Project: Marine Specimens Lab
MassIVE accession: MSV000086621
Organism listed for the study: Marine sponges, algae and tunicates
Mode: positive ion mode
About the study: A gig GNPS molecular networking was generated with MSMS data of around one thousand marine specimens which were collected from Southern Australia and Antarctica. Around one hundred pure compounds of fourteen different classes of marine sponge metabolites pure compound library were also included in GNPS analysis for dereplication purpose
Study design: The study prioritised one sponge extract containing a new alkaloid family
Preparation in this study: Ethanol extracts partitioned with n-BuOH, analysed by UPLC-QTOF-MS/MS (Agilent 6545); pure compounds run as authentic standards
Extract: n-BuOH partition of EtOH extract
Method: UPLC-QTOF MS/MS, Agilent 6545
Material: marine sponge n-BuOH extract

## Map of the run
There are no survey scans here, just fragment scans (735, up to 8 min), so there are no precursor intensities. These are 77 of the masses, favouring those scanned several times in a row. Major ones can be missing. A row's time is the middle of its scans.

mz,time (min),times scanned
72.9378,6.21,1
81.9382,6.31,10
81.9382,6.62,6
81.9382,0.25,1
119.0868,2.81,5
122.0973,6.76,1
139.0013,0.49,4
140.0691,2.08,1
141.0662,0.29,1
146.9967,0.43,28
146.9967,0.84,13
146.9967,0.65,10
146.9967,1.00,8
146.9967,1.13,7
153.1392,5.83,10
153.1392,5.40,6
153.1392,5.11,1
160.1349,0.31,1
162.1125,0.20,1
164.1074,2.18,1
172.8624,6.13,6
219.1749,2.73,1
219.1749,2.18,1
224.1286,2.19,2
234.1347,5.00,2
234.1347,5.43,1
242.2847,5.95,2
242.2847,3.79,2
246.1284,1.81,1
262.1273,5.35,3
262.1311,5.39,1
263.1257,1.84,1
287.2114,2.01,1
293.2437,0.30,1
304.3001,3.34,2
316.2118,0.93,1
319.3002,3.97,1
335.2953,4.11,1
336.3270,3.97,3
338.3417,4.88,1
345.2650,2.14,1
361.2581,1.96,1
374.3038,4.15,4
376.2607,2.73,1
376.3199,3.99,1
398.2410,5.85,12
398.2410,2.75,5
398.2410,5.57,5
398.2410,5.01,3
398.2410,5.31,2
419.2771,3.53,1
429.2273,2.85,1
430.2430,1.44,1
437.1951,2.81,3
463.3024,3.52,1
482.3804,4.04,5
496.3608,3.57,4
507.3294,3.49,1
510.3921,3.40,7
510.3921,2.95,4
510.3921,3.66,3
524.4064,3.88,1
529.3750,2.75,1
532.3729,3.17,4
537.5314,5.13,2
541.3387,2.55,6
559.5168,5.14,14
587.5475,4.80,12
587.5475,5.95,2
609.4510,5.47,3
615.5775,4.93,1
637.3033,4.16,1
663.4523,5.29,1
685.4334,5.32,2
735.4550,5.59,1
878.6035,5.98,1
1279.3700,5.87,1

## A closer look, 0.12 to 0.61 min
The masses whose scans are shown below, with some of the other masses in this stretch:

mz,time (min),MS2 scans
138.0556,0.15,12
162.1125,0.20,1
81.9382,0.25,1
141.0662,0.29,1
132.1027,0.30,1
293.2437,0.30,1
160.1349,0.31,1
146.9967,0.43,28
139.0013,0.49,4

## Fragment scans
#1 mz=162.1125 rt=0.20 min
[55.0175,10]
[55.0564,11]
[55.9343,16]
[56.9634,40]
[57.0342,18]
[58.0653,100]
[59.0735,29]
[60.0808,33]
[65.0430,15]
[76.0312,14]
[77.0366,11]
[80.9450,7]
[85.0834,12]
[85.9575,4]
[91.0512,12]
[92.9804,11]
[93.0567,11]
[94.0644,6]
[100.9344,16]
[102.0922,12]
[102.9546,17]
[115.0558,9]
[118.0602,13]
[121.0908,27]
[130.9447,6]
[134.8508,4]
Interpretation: Ion formula C7H16NO3+; adduct and structure open. Confidence 0.95.
Peaks: 102.0922 C5H12NO+ loss of C2H4O2; 94.0644 C6H8N+; 60.0808 C3H10N+; 58.0653 C3H8N+; 57.0342 C3H5O+; 55.0175 C3H3O+

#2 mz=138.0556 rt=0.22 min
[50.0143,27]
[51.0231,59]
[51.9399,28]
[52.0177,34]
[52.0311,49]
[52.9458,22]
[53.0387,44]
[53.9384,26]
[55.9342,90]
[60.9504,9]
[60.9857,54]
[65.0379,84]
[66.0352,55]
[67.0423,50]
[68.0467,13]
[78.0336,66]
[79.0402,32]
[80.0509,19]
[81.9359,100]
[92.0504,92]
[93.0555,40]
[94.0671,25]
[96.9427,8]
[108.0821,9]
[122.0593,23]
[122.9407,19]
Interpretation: Ion formula C7H8NO2+; adduct and structure open. Confidence 1.00. Class: Pyridines and derivatives.
Peaks: 92.0504 C6H6N+ loss of CH2O2; 78.0336 C5H4N+ loss of C2H4O2; 66.0352 C4H4N+ loss of C3H4O2; 65.0379 C5H5+ loss of C2H3NO2; 53.0387 C4H5+ loss of C3H3NO2; 52.0177 C3H2N+ loss of C4H6O2; 51.0231 C4H3+ loss of C3H5NO2

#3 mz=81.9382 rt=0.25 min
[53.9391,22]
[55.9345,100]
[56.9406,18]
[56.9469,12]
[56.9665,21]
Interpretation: Likely inorganic or metal-containing ion. Confidence 0.80.

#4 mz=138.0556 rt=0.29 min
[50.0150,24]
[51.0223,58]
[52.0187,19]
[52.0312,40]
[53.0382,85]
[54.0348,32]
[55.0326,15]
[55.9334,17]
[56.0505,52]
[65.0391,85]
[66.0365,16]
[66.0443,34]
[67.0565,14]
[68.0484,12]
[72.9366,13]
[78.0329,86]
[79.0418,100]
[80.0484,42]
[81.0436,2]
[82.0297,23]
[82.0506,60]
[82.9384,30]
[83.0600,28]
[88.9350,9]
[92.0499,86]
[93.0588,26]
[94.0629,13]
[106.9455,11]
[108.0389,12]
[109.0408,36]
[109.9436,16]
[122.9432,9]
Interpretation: Best ion formula, uncertain: C7H8NO2+. Confidence 0.88. Class: Pyridines and derivatives. This scan alone may not settle the call.
Peaks: 92.0499 C6H6N+ loss of CH2O2; 82.0297 C4H4NO+ loss of C3H4O; 80.0484 C5H6N+ loss of C2H2O2; 78.0329 C5H4N+ loss of C2H4O2; 68.0484 C4H6N+ loss of C3H2O2; 65.0391 C5H5+ loss of C2H3NO2; 56.0505 C3H6N+ loss of C4H2O2; 54.0348 C3H4N+ loss of C4H4O2; 53.0382 C4H5+ loss of C3H3NO2; 52.0187 C3H2N+ loss of C4H6O2; 51.0223 C4H3+ loss of C3H5NO2

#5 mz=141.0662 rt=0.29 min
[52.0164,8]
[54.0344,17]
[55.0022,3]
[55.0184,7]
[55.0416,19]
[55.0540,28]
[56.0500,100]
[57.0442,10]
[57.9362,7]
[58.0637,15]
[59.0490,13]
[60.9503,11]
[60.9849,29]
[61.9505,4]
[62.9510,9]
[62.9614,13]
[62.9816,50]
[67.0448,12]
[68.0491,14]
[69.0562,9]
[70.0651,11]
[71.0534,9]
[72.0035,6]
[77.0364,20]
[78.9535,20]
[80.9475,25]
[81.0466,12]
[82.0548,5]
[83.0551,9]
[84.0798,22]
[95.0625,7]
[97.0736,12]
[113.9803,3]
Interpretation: C6H9N2O2+; most likely C6H8N2O2 as [M+H]+. No structure assigned. Confidence 0.71.
Peaks: 70.0651 C4H8N+ loss of C2HNO2; 68.0491 C4H6N+ loss of C2H3NO2; 59.0490 C3H7O+ loss of C3H2N2O; 58.0637 C3H8N+ loss of C3HNO2; 57.0442 C2H5N2+ loss of C4H4O2; 56.0500 C3H6N+ loss of C3H3NO2; 55.0540 C4H7+ loss of C2H2N2O2; 55.0184 C3H3O+ loss of C3H6N2O; 54.0344 C3H4N+ loss of C3H5NO2

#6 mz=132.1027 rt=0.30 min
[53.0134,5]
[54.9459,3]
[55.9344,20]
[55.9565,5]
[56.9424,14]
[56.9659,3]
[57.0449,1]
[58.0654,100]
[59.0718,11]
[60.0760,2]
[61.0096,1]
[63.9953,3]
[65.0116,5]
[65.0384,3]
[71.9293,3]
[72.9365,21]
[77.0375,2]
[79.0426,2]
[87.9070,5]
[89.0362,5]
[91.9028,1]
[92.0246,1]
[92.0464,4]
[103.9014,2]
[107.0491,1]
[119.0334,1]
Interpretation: C6H14NO2+; most likely C6H13NO2 as [M+H]+. No structure assigned. Confidence 0.81.
Peaks: 58.0654 C3H8N+ loss of C3H6O2

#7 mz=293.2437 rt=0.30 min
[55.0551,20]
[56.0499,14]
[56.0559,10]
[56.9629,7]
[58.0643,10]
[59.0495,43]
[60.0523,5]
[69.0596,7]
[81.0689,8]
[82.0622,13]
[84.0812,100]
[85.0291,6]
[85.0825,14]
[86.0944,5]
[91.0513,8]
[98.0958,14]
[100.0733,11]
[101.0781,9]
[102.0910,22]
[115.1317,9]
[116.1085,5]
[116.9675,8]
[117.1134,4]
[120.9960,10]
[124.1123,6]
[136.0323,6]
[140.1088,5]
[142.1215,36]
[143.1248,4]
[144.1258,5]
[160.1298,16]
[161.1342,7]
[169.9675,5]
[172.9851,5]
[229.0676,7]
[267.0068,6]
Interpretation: Level 3: C14H32N2O4 | [M+H]+ | Edetol or isomer | CC(O)CN(CCN(CC(C)O)CC(C)O)CC(C)O. Belongs to Organic nitrogen compounds > Organonitrogen compounds.
Peaks: 142.1215 C8H16NO+; 124.1123 C8H14N+; 102.0910 C5H12NO+; 98.0958 C6H12N+; 84.0812 C5H10N+; 81.0689 C6H9+; 59.0495 C3H7O+; 58.0643 C3H8N+; 56.0499 C3H6N+; 55.0551 C4H7+

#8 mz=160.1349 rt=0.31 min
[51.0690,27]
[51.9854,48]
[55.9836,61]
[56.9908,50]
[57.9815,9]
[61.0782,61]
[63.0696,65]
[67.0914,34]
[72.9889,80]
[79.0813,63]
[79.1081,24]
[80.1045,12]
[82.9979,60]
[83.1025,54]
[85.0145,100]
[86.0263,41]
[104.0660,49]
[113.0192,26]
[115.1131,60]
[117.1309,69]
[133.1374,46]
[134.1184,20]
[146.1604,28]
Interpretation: Precursor loses CH3NO to 115.1131. Low-mass fragments fit 134.1184 C6H16NO2+, 115.1131 C7H15O+. No formula scored well. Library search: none.

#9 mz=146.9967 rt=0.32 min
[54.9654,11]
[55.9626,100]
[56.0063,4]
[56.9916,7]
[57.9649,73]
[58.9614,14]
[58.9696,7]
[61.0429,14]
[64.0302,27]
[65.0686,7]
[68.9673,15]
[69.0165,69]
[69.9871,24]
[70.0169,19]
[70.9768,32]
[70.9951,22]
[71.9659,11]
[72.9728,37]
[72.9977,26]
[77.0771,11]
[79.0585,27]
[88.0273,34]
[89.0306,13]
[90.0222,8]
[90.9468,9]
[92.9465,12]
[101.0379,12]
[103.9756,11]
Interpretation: Precursor loses C2H2O3 to 72.9977, C2H5NO2 to 71.9659. No formula scored well. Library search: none.

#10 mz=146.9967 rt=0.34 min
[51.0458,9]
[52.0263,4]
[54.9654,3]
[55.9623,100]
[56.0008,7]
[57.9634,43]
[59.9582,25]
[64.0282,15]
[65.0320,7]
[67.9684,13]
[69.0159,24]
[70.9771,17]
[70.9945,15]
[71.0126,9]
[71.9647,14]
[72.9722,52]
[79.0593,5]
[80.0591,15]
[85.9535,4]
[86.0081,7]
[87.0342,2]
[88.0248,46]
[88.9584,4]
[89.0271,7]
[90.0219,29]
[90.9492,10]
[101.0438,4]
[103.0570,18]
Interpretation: Likely inorganic or metal-containing ion. This scan alone may not settle the call. Confidence 0.54.

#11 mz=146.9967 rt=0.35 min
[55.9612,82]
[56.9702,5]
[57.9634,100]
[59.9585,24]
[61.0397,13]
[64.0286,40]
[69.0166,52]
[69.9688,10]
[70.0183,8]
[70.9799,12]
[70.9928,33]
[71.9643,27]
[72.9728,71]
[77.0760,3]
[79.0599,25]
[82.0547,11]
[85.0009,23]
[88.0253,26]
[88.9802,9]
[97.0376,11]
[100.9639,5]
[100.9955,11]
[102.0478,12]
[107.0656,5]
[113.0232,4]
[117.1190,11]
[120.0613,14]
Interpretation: Likely inorganic or metal-containing ion. This scan alone may not settle the call. Confidence 0.56.

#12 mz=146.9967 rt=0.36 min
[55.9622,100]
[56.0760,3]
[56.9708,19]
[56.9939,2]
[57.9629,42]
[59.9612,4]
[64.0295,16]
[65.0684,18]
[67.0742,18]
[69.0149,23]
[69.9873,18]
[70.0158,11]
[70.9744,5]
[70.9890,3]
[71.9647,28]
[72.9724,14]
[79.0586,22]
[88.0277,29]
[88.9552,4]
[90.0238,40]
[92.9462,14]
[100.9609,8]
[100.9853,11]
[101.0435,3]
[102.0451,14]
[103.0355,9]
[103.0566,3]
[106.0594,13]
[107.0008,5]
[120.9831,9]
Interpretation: Likely inorganic or metal-containing ion. This scan alone may not settle the call. Confidence 0.55.

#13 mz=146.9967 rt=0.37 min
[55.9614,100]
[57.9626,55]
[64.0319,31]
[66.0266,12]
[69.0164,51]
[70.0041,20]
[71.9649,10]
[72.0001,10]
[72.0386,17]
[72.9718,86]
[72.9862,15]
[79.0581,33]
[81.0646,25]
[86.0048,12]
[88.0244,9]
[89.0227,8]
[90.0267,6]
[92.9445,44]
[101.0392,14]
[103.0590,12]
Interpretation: No formula scored well. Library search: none.

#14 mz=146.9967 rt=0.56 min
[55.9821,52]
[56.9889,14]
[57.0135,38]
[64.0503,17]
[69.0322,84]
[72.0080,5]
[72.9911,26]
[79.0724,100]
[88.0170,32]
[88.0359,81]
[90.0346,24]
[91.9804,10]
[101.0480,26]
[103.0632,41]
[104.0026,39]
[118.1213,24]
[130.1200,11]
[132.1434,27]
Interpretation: Low-mass fragments fit 72.9911 C2HO3+, 72.0080 C2H2NO2+. No formula scored well. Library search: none.

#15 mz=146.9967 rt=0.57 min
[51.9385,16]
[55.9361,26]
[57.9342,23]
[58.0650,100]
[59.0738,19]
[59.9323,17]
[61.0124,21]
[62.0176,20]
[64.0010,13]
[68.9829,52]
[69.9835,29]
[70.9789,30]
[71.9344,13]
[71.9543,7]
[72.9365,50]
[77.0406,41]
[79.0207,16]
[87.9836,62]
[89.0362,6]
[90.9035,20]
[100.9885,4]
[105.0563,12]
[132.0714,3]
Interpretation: Likely inorganic or metal-containing ion. This scan alone may not settle the call. Confidence 0.61.

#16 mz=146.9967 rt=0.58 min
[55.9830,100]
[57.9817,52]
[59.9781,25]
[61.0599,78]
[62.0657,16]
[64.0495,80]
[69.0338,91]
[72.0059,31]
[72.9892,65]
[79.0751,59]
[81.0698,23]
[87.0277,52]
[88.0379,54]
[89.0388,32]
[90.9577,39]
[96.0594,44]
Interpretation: No formula scored well. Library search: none.

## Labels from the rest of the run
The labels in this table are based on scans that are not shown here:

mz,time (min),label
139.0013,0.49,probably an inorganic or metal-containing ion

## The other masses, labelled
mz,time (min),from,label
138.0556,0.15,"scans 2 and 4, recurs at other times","C7H8NO2+ (perhaps background, or a peak's tail)"
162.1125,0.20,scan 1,C7H16NO3+
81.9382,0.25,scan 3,probably an inorganic or metal-containing ion
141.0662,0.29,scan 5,probably C6H8N2O2 [M+H]+
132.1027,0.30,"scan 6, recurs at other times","probably C6H13NO2 [M+H]+ (perhaps background, or a peak's tail)"
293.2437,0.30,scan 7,"tentatively Edetol or an isomer, C14H32N2O4 [M+H]+, usually a lab contaminant"
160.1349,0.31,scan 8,no label
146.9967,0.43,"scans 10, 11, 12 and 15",probably an inorganic or metal-containing ion